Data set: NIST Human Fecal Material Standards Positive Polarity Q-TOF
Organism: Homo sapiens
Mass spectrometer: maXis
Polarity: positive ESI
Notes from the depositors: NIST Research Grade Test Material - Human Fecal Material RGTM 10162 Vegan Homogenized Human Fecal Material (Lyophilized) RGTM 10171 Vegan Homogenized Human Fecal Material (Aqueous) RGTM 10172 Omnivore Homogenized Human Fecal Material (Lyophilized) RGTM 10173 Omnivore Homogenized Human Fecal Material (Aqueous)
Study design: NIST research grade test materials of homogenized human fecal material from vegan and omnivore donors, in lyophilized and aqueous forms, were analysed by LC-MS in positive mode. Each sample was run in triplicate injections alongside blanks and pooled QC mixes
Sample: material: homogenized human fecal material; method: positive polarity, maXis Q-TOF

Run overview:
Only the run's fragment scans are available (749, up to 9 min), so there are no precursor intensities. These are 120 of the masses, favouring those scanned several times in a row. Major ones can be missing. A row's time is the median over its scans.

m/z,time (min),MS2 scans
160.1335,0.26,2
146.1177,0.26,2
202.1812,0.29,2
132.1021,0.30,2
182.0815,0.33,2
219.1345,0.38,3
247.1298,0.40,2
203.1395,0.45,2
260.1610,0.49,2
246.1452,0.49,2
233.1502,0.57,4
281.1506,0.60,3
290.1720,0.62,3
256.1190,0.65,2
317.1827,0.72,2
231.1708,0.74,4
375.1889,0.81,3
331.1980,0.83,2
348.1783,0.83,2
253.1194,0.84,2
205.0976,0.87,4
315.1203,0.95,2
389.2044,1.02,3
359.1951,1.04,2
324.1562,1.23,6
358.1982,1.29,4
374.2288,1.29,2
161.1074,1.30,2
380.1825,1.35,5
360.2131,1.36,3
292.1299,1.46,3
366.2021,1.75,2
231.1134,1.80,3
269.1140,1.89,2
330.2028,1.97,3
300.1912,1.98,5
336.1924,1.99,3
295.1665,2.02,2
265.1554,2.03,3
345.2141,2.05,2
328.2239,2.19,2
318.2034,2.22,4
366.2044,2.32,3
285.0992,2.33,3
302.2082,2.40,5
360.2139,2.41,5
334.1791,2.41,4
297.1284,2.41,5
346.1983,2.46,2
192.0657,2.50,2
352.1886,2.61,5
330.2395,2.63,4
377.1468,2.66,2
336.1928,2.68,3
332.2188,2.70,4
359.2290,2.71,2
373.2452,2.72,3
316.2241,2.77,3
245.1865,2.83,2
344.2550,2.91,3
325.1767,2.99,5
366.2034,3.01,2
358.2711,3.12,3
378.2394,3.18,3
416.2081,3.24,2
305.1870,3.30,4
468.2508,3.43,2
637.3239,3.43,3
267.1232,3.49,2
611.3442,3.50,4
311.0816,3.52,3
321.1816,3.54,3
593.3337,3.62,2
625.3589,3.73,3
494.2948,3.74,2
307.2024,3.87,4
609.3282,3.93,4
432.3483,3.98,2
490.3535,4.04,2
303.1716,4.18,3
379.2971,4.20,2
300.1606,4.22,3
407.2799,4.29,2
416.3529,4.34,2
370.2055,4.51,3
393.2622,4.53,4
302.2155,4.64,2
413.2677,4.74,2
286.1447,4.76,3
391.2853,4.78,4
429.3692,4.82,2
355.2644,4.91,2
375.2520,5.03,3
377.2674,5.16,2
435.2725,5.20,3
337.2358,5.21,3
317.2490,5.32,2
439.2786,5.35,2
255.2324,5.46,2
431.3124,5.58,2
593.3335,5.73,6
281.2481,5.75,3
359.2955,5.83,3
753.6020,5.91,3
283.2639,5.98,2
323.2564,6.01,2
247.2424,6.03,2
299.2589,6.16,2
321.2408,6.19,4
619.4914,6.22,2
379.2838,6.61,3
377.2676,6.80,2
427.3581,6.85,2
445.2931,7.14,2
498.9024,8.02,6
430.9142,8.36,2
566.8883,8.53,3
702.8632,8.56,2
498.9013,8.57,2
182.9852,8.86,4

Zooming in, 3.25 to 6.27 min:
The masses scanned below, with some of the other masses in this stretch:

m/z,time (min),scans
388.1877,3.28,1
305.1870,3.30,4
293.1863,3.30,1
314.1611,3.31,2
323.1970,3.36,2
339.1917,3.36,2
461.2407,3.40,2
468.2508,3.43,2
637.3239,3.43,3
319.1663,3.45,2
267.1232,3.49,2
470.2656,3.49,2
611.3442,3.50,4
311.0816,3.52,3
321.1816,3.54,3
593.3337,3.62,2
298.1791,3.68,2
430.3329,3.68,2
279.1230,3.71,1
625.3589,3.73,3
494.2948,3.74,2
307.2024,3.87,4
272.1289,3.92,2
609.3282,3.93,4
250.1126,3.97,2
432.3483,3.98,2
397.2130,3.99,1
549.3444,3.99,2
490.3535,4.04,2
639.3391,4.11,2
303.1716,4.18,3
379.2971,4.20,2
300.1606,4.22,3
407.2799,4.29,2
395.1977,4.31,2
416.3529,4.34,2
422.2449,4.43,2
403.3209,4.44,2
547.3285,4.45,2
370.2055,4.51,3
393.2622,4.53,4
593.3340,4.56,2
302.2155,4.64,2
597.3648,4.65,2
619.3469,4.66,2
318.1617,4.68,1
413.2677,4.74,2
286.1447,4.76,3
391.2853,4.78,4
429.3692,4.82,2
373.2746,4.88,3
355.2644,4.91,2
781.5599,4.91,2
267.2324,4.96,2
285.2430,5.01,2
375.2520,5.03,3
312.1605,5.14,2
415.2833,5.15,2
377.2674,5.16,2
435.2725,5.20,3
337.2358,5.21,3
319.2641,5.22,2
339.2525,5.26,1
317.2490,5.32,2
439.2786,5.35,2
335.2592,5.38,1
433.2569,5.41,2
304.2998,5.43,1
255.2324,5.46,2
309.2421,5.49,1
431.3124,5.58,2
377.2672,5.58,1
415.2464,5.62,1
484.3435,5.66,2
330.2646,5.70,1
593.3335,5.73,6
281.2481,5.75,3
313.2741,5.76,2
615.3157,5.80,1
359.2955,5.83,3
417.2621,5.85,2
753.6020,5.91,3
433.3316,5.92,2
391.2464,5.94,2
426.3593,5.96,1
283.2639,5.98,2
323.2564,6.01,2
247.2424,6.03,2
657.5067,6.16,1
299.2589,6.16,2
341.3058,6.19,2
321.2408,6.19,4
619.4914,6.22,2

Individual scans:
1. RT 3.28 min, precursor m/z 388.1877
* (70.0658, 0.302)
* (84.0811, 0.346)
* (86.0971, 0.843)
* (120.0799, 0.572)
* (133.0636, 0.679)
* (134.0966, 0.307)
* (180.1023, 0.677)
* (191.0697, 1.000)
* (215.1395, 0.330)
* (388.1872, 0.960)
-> Level 4: C20H25N3O5 | [M+H]+.
Annotated peaks:
  388.1872 C20H26N3O5+ (precursor)
  215.1395 C10H19N2O3+
  191.0697 C11H11O3+
  180.1023 C10H14NO2+
  134.0966 C9H12N+
  133.0636 C7H7N3+•
  86.0971 C5H12N+
  84.0811 C5H10N+
  70.0658 C4H8N+

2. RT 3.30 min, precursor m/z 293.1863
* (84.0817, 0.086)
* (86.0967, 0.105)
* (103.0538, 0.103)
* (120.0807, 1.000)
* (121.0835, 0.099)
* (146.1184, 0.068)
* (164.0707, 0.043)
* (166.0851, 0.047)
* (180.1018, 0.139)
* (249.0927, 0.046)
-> C16H25N2O3+; most likely C16H24N2O3 as [M+H]+. No structure assigned. Class: Carboxylic acids and derivatives.
Annotated peaks:
  180.1018 C10H14NO2+
  164.0707 C9H10NO2+
  146.1184 C7H16NO2+
  103.0538 C8H7+
  86.0967 C5H12N+
  84.0817 C5H10N+
Chance of each structure for C16H24N2O3 [M+H]+:
  COC(=O)C(Cc1ccccc1)NC(=O)C(N)CC(C)C, p=6%
  2-(7-aminoheptanoylamino)-3-phenylpropanoic acid, NCCCCCCC(=O)NC(Cc1ccccc1)C(=O)O, p=4%
  COC(=O)C(CC(C)C)NC(=O)C(N)Cc1ccccc1, p=4%
  other, p=86%

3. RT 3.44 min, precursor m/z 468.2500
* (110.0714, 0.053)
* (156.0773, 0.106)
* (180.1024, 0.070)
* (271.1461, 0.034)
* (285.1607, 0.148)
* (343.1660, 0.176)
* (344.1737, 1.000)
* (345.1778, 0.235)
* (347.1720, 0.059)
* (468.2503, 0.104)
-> Ion formula C26H34N3O5+; adduct and structure open. May be an in-source fragment.
Annotated peaks:
  468.2503 C26H34N3O5+ (precursor)
  344.1737 C19H24N2O4+•
  343.1660 C19H23N2O4+
  285.1607 C17H21N2O2+
  180.1024 C10H14NO2+
  156.0773 C6H10N3O2+
  110.0714 C5H8N3+

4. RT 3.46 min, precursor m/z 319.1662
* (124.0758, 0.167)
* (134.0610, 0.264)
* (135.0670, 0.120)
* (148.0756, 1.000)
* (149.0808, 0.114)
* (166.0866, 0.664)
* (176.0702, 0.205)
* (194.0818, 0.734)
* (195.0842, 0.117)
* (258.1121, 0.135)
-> C17H23N2O4+; most likely C17H22N2O4 as [M+H]+. No structure assigned.
Annotated peaks:
  258.1121 C15H16NO3+ (loss of C2H7NO)
  194.0818 C10H12NO3+
  176.0702 C10H10NO2+
  166.0866 C9H12NO2+
  148.0756 C9H10NO+
  134.0610 C8H8NO+
  124.0758 C7H10NO+

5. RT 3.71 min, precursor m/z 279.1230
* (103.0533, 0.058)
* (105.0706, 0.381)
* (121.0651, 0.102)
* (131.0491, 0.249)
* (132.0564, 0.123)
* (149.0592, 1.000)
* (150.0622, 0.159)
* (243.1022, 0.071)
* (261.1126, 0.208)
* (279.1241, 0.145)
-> C15H19O5+; most likely C15H18O5 as [M+H]+. No structure assigned.
Annotated peaks:
  279.1241 C15H19O5+ (precursor)
  261.1126 C15H17O4+ (loss of H2O)
  243.1022 C15H15O3+ (loss of 2 H2O)
  149.0592 C9H9O2+
  132.0564 C9H8O+•
  131.0491 C9H7O+
  121.0651 C8H9O+
  105.0706 C8H9+
  103.0533 C8H7+
Chance of each structure for C15H18O5 [M+H]+:
  CC(CC(=O)CC(C)c1ccc(C(=O)O)cc1)C(=O)O (in silico), p=15%
  other, p=85%

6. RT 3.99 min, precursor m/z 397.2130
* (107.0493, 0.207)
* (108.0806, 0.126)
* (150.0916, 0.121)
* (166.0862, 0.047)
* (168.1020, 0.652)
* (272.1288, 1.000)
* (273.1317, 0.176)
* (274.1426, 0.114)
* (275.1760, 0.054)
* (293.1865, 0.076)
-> Candidate ion formulas, none certain: C23H29N2O4+ 0.51. If right, neutral C23H28N2O4, [M+H]+. Assuming C23H29N2O4+: assigned product ions: 293.1865 C16H25N2O3+, 275.1760 C16H23N2O2+, 274.1426 C16H20NO3+, 272.1288 C16H18NO3+, 168.1020 C9H14NO2+, 166.0862 C9H12NO2+, 150.0916 C9H12NO+, 108.0806 C7H10N+, 107.0493 C7H7O+.

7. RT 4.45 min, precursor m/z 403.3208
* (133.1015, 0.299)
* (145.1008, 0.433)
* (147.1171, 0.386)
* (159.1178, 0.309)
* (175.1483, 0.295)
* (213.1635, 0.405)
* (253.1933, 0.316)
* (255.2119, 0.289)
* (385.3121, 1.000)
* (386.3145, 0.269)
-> Ion formula C26H43O3+; adduct and structure open. Class: Steroids and steroid derivatives.
Annotated peaks:
  385.3121 C26H41O2+ (loss of H2O)
  255.2119 C19H27+
  213.1635 C16H21+
  175.1483 C13H19+
  159.1178 C12H15+
  147.1171 C11H15+
  145.1008 C11H13+
  133.1015 C10H13+

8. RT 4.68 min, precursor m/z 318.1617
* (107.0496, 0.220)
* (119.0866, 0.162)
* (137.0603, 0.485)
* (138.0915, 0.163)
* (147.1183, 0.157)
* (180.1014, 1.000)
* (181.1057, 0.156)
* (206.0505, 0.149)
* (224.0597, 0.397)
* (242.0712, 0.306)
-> C17H21FN3O2+; most likely C17H20FN3O2 as [M+H]+. No structure assigned.
Annotated peaks:
  180.1014 C10H14NO2+
  147.1183 C8H16FO+
  138.0915 C8H12NO+
  137.0603 C8H9O2+
Chance of each structure for C17H20FN3O2 [M+H]+:
  CC(C)c1ccoc1C(=O)N1CCN(c2ccc(F)cn2)CC1, p=39%
  other, p=61%

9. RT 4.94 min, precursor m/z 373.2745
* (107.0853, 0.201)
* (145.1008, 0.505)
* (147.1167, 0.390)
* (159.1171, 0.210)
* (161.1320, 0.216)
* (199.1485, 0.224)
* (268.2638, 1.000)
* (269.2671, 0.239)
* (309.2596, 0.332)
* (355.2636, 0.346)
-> Ion formula probably C24H37O3+.
Annotated peaks:
  355.2636 C24H35O2+ (loss of H2O)
  309.2596 C23H33+ (loss of CH2O2 + H2O)
  199.1485 C15H19+
  161.1320 C12H17+
  159.1171 C12H15+
  147.1167 C11H15+
  145.1008 C11H13+
  107.0853 C8H11+

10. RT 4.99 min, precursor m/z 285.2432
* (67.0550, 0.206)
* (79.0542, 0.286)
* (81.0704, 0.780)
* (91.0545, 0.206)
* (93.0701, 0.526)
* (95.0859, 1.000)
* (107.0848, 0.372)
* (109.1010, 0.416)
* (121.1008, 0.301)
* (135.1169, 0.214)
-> Ion formula C17H33O3+; adduct and structure open.
Annotated peaks:
  135.1169 C10H15+
  121.1008 C9H13+
  109.1010 C8H13+
  107.0848 C8H11+
  95.0859 C7H11+
  93.0701 C7H9+
  91.0545 C7H7+
  81.0704 C6H9+
  79.0542 C6H7+
  67.0550 C5H7+

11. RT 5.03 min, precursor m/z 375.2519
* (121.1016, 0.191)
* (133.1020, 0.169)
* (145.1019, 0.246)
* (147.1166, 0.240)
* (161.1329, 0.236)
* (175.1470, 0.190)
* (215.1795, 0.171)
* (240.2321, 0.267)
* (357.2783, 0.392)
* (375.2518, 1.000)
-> Ion formula probably C23H35O4+.
Annotated peaks:
  375.2518 C23H35O4+ (precursor)
  215.1795 C16H23+
  161.1329 C12H17+
  147.1166 C11H15+
  145.1019 C11H13+
  133.1020 C10H13+
  121.1016 C9H13+

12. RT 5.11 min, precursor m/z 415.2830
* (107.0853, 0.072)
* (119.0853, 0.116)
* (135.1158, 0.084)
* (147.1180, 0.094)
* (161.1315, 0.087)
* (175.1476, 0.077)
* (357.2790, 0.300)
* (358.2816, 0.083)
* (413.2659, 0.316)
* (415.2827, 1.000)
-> Ion formula C24H40NaO4+; adduct and structure open. Class: Steroids and steroid derivatives.
Annotated peaks:
  415.2827 C24H40NaO4+ (precursor)
  357.2790 C24H37O2+
  175.1476 C13H19+
  119.0853 C9H11+
  107.0853 C8H11+

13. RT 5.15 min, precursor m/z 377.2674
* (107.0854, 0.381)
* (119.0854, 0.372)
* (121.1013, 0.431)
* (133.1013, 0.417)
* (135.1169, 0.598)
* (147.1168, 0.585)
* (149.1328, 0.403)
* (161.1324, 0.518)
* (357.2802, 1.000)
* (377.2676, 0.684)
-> Ion formula probably C23H37O4+.
Annotated peaks:
  377.2676 C23H37O4+ (precursor)
  161.1324 C12H17+
  149.1328 C11H17+
  147.1168 C11H15+
  135.1169 C10H15+
  133.1013 C10H13+
  121.1013 C9H13+
  119.0854 C9H11+
  107.0854 C8H11+

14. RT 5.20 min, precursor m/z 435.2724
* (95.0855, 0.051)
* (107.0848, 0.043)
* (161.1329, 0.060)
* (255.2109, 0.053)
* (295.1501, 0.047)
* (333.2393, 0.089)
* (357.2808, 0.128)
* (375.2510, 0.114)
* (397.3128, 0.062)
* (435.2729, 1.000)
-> Ion formula probably C25H39O6+. This scan alone may not settle the call.
Annotated peaks:
  435.2729 C25H39O6+ (precursor)
  375.2510 C23H35O4+ (loss of C2H4O2)
  357.2808 C24H37O2+ (loss of CH2O4)
  255.2109 C19H27+
  161.1329 C12H17+
  107.0848 C8H11+
  95.0855 C7H11+

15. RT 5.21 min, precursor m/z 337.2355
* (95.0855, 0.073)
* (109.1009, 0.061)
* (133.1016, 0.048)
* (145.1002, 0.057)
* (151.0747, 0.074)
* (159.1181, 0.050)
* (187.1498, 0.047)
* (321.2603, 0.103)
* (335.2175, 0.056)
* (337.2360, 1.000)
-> Ion formula probably C20H33O4+. This scan alone may not settle the call.

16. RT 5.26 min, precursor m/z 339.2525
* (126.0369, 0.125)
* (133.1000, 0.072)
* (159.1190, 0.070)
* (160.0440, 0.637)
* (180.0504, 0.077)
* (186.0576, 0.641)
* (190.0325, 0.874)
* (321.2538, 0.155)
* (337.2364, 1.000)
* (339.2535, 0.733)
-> Ion formula probably C20H35O4+. This scan alone may not settle the call. Much of the strong signal is not assigned to this ion.

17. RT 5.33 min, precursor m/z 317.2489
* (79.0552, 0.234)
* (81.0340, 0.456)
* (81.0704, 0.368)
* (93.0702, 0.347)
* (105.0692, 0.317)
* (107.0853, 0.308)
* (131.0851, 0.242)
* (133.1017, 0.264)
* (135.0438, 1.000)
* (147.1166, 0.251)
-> Ion formula C21H33O2+; adduct and structure open. This scan alone may not settle the call.
Annotated peaks:
  147.1166 C11H15+
  135.0438 C8H7O2+
  133.1017 C10H13+
  131.0851 C10H11+
  107.0853 C8H11+
  105.0692 C8H9+
  93.0702 C7H9+
  81.0704 C6H9+
  81.0340 C5H5O+
  79.0552 C6H7+
Chance of each structure for C21H32O2 [M+H]+:
  CCCCCC(=O)C=CC=CCCCCCCCc1ccco1 (in silico), p=10%
  other, p=90%

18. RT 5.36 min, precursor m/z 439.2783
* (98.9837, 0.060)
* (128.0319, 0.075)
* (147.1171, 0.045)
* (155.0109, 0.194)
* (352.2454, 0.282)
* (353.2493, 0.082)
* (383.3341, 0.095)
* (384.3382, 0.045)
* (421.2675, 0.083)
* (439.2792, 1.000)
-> C21H40N2NaO6+; most likely C21H40N2O6 as [M+Na]+. No structure assigned.
Annotated peaks:
  439.2792 C21H40N2NaO6+ (precursor)
  421.2675 C21H38N2NaO5+ (loss of H2O)
  352.2454 C18H35NNaO4+ (loss of C3H5NO2)
  147.1171 C11H15+
  128.0319 C3H7NNaO3+

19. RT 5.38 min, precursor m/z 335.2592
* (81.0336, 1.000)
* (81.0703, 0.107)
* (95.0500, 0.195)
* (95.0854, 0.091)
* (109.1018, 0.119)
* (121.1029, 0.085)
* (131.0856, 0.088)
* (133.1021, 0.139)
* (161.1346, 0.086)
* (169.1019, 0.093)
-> Ion formula C21H35O3+; adduct and structure open.
Annotated peaks:
  169.1019 C13H13+
  133.1021 C10H13+
  131.0856 C10H11+
  109.1018 C8H13+
  95.0854 C7H11+
  95.0500 C6H7O+
  81.0703 C6H9+
  81.0336 C5H5O+

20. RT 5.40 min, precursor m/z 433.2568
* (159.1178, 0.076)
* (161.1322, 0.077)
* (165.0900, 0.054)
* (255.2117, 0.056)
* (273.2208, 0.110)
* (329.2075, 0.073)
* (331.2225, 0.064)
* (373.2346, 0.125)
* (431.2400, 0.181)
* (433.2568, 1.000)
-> Ion formula probably C25H37O6+. This scan alone may not settle the call.

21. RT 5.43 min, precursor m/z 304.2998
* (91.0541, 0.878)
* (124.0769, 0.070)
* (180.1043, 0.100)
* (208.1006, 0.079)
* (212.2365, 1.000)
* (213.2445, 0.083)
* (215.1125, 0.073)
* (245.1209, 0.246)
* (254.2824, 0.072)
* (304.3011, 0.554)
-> Likely Benzododecinium, CCCCCCCCCCCC[N+](C)(C)Cc1ccccc1 or a close isomer (C21H38N, [M]+). Class: Benzene and substituted derivatives. This scan alone may not settle the call.
Annotated peaks:
  304.3011 C21H38N+ (precursor)
  212.2365 C14H30N+ (loss of C7H8)
  91.0541 C7H7+

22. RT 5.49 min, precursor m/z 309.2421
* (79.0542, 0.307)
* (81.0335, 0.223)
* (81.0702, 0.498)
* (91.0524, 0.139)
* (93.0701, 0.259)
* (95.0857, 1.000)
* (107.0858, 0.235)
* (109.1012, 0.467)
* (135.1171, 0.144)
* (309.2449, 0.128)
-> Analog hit: Avocadene 1-acetate | C=CCCCCCCCCCCCC(O)CC(O)COC(C)=O | [M+H-H2O]+ | delta -2.0157 | -H2. That gives C19H33O3+. The scaffold is a hypothesis.
Annotated peaks:
  309.2449 C19H33O3+ (precursor)
  135.1171 C10H15+
  109.1012 C8H13+
  107.0858 C8H11+
  95.0857 C7H11+
  93.0701 C7H9+
  81.0702 C6H9+
  81.0335 C5H5O+
  79.0542 C6H7+

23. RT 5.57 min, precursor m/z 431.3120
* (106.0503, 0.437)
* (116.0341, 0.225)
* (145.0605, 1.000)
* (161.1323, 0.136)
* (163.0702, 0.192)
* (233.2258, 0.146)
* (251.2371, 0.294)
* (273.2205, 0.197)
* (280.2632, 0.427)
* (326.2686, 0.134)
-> [M+H]+ of C22H42N2O6; a weak lead is N-3-hydroxy-13-methyl-hexadecanoyl glycyl-serine, CC(C)CCCCCCCCCCCC(O)CC(=O)NCC(=O)NC(CO)C(=O)O or something close to it. Class: Carboxylic acids and derivatives.
Annotated peaks:
  326.2686 C19H36NO3+
  280.2632 C18H34NO+
  273.2205 C19H29O+
  251.2371 C17H31O+
  233.2258 C17H29+
  161.1323 C12H17+
  145.0605 C5H9N2O3+
  116.0341 C4H6NO3+
  106.0503 C3H8NO3+

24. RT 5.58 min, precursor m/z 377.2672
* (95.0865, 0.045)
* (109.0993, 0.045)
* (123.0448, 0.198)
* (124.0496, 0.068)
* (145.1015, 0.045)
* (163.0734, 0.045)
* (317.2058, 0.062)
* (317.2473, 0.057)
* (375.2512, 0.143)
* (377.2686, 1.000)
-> Ion formula probably C21H38NaO4+. This scan alone may not settle the call.
Annotated peaks:
  377.2686 C21H38NaO4+ (precursor)
  163.0734 C8H12NaO2+
  145.1015 C11H13+
  123.0448 C7H7O2+
  95.0865 C7H11+

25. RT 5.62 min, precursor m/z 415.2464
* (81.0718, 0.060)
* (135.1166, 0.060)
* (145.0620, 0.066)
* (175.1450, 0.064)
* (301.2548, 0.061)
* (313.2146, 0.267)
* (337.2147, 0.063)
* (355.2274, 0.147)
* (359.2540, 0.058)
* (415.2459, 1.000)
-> Low-mass fragments fit 135.1166 C10H15+.

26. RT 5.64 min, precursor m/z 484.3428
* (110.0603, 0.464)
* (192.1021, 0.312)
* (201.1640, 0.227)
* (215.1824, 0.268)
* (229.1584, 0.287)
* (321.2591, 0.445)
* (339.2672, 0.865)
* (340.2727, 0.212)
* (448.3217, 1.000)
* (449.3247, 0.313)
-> Level 3: related to the [M+H]+ ion of Phe-DCA, CC(CCC(=O)NC(Cc1ccccc1)C(=O)O)C1CCC2C3CCC4CC(O)CCC4(C)C3CC(O)C12C, with -C3H4O (-56.0262 Da). Likely C30H45NO4, observed as [M+H]+. The formula is firmer than the structure.
Annotated peaks:
  448.3217 C30H42NO2+ (loss of 2 H2O)
  339.2672 C24H35O+
  321.2591 C24H33+
  229.1584 C16H21O+
  201.1640 C15H21+
  192.1021 C11H14NO2+
  110.0603 C6H8NO+

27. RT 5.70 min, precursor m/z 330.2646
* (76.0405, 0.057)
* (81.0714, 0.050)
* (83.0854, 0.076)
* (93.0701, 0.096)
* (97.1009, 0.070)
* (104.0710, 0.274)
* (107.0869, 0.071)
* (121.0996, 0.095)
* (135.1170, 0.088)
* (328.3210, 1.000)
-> Ion formula C18H36NO4+; adduct and structure open. Much of the strong signal is not assigned to this ion.

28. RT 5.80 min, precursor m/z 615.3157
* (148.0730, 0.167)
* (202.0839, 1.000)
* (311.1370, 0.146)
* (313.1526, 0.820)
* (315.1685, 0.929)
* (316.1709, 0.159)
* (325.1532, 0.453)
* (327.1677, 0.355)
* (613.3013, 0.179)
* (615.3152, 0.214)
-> [M+Na]+ of C33H44N4O6; a weak lead is Urobilinogen, CCC1=C(C)C(Cc2[nH]c(Cc3[nH]c(CC4NC(=O)C(C)=C4CC)c(C)c3CCC(=O)O)c(CCC(=O)O)c2C)NC1=O or something close to it. Class: Tetrapyrroles and derivatives.
Annotated peaks:
  615.3152 C33H44N4NaO6+ (precursor)
  202.0839 C10H13NNaO2+
  148.0730 C7H11NNaO+
Chance of each structure for C33H44N4O6 [M+Na]+:
  Urobilinogen, CCC1=C(C)C(Cc2[nH]c(Cc3[nH]c(CC4NC(=O)C(C)=C4CC)c(C)c3CCC(=O)O)c(CCC(=O)O)c2C)NC1=O, p=33%
  CCC1=C(C)C(Cc2[nH]c(Cc3[nH]c(CC4NC(=O)C(CC)=C4C)c(C)c3CCC(=O)O)c(CCC(=O)O)c2C)NC1=O, p=16%
  other, p=51%

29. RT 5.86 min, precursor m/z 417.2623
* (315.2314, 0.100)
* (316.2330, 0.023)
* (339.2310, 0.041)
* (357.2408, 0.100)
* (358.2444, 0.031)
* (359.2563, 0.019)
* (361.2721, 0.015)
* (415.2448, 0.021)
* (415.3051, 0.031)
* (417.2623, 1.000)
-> C23H38NaO5+; most likely C23H38O5 as [M+Na]+. No structure assigned.
Annotated peaks:
  417.2623 C23H38NaO5+ (precursor)
  357.2408 C21H34NaO3+ (loss of C2H4O2)

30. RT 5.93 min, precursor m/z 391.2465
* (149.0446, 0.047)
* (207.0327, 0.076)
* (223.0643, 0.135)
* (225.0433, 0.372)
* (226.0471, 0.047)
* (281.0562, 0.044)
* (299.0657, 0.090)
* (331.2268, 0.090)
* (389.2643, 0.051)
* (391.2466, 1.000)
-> Ion formula probably C21H36NaO5+. This scan alone may not settle the call.

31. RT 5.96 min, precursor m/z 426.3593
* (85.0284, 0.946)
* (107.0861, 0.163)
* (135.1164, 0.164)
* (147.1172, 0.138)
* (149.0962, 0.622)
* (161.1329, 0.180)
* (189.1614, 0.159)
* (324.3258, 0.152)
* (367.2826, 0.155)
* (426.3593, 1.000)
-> [M+H]+ of CAR 18:1, C25H47NO4 (rule-based lipid annotation).
Annotated peaks:
  426.3593 C25H48NO4+ (precursor)
  367.2826 C22H39O4+ (loss of C3H9N)
  324.3258 C21H42NO+
  161.1329 C12H17+
  149.0962 C10H13O+
  147.1172 C11H15+
  135.1164 C10H15+
  107.0861 C8H11+
  85.0284 C4H5O2+

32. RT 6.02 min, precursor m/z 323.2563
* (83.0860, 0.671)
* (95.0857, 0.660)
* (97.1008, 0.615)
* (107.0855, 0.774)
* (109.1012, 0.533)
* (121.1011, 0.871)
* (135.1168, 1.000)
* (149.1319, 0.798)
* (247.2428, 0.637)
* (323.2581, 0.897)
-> Ion formula probably C18H36NaO3+.
Annotated peaks:
  323.2581 C18H36NaO3+ (precursor)
  247.2428 C18H31+
  149.1319 C11H17+
  135.1168 C10H15+
  121.1011 C9H13+
  109.1012 C8H13+
  107.0855 C8H11+
  97.1008 C7H13+
  95.0857 C7H11+
  83.0860 C6H11+
Chance of each structure for C18H36O3 [M+Na]+:
  18-hydroxyoctadecanoic acid, O=C(O)CCCCCCCCCCCCCCCCCO, p=24%
  10(S)-Hydroxyoctadecanoic acid, CCCCCCCCC(O)CCCCCCCCC(=O)O, p=11%
  9-hydroxy-octadecanoate, CCCCCCCCCC(O)CCCCCCCC(=O)O, p=4%
  11-Hydroxystearic acid, CCCCCCCC(O)CCCCCCCCCC(=O)O, p=4%
  other, p=57%

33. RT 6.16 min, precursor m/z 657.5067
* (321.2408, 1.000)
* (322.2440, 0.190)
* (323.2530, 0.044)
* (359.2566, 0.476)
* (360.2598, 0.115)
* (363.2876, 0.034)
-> C39H70NaO6+; most likely C39H70O6 as [M+Na]+. No structure assigned.

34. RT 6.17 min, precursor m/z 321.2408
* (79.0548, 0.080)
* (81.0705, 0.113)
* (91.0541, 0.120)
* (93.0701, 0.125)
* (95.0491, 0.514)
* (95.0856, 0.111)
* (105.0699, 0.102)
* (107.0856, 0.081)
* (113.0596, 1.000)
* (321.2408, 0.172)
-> Tentatively 10-Oxooctadecanoic acid, CCCCCCCCC(=O)CCCCCCCCC(=O)O (C18H34O3, [M+Na]+). Class: Fatty Acyls. This ion alone may not settle the call.
Annotated peaks:
  321.2408 C18H34NaO3+ (precursor)
  113.0596 C6H9O2+
  107.0856 C8H11+
  105.0699 C8H9+
  95.0856 C7H11+
  95.0491 C6H7O+
  93.0701 C7H9+
  91.0541 C7H7+
  81.0705 C6H9+
  79.0548 C6H7+

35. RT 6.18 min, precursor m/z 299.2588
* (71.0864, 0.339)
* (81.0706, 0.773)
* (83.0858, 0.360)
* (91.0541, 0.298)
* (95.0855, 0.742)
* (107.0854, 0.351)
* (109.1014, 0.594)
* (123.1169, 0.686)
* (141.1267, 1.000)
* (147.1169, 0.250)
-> Appears at about the same time as scan 34, and together they fit one molecule, C18H34O3, as [M+Na]+ there and [M+H]+ here. So this ion is probably C18H35O3+.
Annotated peaks:
  147.1169 C11H15+
  141.1267 C9H17O+
  123.1169 C9H15+
  109.1014 C8H13+
  107.0854 C8H11+
  95.0855 C7H11+
  91.0541 C7H7+
  83.0858 C6H11+
  81.0706 C6H9+
  71.0864 C5H11+

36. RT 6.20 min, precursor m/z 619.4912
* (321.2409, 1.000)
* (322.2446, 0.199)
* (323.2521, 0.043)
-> Appears at about the same time as scan 34, and the two masses fit one molecule, C18H34O3, as [M+Na]+ there and [2M+Na]+ here. So this ion is probably C36H68NaO6+.

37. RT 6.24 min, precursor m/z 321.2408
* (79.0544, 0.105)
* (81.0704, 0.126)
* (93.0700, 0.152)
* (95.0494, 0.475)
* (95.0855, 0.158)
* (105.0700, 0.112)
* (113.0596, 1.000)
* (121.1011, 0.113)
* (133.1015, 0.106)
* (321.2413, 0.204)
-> Ion formula probably C20H33O3+.
Annotated peaks:
  321.2413 C20H33O3+ (precursor)
  133.1015 C10H13+
  121.1011 C9H13+
  113.0596 C6H9O2+
  105.0700 C8H9+
  95.0855 C7H11+
  95.0494 C6H7O+
  93.0700 C7H9+
  81.0704 C6H9+
  79.0544 C6H7+

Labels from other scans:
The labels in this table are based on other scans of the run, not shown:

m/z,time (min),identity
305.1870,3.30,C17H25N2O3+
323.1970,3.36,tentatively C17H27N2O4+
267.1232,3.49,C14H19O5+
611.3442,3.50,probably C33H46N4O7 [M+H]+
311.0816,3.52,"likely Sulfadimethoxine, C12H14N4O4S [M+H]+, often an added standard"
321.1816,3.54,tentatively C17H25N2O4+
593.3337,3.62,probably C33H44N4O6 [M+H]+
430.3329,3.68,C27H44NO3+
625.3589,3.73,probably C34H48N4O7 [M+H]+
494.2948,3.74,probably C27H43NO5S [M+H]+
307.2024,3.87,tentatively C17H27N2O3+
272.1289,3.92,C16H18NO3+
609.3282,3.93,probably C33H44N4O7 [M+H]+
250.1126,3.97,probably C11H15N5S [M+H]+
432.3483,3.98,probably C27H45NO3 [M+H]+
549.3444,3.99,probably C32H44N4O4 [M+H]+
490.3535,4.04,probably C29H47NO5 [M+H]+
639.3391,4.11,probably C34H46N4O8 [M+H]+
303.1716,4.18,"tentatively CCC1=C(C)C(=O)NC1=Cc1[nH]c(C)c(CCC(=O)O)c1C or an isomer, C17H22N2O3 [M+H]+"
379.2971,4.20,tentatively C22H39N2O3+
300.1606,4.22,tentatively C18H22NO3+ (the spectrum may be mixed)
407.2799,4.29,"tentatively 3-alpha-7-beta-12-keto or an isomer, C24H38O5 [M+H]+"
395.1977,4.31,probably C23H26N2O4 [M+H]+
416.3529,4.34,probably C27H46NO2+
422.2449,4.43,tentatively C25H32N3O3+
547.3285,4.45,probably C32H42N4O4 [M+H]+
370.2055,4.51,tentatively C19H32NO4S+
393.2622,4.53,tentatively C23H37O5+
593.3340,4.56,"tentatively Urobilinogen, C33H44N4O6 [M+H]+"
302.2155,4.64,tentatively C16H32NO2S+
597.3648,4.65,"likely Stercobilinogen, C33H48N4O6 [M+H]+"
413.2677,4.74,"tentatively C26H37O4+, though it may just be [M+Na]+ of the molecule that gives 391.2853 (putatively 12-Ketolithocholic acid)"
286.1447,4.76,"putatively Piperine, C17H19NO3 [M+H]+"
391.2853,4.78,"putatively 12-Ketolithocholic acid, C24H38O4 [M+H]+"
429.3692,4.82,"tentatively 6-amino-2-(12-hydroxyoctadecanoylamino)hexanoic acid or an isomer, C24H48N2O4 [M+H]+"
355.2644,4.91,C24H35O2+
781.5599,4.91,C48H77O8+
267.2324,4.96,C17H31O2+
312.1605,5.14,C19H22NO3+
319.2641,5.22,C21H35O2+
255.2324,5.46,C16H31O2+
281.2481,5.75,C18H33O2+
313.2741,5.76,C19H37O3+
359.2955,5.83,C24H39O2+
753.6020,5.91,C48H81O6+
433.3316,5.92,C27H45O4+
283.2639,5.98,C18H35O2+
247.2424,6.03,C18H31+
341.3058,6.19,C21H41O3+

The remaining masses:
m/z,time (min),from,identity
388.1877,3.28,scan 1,probably C20H25N3O5 [M+H]+
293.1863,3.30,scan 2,probably C16H24N2O3 [M+H]+
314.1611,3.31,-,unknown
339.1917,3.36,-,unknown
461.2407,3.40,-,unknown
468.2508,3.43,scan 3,probably C26H34N3O5+
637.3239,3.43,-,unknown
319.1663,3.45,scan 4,probably C17H22N2O4 [M+H]+
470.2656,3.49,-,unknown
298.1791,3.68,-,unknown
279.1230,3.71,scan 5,probably C15H18O5 [M+H]+
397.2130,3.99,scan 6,unknown
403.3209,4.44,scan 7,C26H43O3+
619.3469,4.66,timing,probably [M+Na]+ of the molecule that gives 597.3648 (likely Stercobilinogen)
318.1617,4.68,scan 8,probably C17H20FN3O2 [M+H]+
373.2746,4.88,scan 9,tentatively C24H37O3+
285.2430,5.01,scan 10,C17H33O3+
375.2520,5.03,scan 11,tentatively C23H35O4+
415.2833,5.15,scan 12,C24H40NaO4+
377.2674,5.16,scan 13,tentatively C23H37O4+
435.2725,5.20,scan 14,tentatively C25H39O6+
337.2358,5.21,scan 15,tentatively C20H33O4+
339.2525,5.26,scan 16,tentatively C20H35O4+ (the spectrum may be mixed)
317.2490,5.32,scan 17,probably C21H33O2+
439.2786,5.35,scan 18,probably C21H40N2O6 [M+Na]+
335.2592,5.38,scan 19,C21H35O3+
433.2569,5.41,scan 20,tentatively C25H37O6+
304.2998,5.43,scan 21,"likely Benzododecinium or an isomer, C21H38N [M]+, usually a lab contaminant"
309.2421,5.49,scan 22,C19H33O3+
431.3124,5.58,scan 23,"tentatively N-3-hydroxy-13-methyl-hexadecanoyl glycyl-serine or an isomer, C22H42N2O6 [M+H]+"
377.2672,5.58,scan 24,tentatively C21H38NaO4+
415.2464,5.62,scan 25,unknown
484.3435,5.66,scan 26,probably C30H45NO4 [M+H]+
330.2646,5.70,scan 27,probably C18H36NO4+ (the spectrum may be mixed)
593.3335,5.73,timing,probably [M+H]+ of the molecule that gives 615.3157 (tentatively Urobilinogen or an isomer)
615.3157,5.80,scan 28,"tentatively Urobilinogen or an isomer, C33H44N4O6 [M+Na]+"
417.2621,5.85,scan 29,probably C23H38O5 [M+Na]+
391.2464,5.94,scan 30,tentatively C21H36NaO5+
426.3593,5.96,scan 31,"CAR 18:1, C25H47NO4 [M+H]+"
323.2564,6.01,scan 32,tentatively C18H36NaO3+
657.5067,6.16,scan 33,probably C39H70O6 [M+Na]+
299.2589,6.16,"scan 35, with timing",probably [M+H]+ of the molecule that gives 321.2408 (tentatively 10-Oxooctadecanoic acid)
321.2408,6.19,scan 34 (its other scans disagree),"tentatively 10-Oxooctadecanoic acid, C18H34O3 [M+Na]+"
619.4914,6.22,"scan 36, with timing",probably [2M+Na]+ of the molecule that gives 321.2408 (tentatively 10-Oxooctadecanoic acid)

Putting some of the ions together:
- At 4.65 min, 2 masses probably come from one molecule, likely Stercobilinogen (C33H48N4O6): 597.3648 [M+H]+ and 619.3469 [M+Na]+.
- At 5.80 min, 2 masses probably come from one molecule, tentatively Urobilinogen or an isomer (C33H44N4O6): 615.3157 [M+Na]+ and 593.3335 [M+H]+.
- At 6.19 min, 3 masses probably come from one molecule, tentatively 10-Oxooctadecanoic acid (C18H34O3): 321.2408 [M+Na]+, 299.2589 [M+H]+ and 619.4914 [2M+Na]+.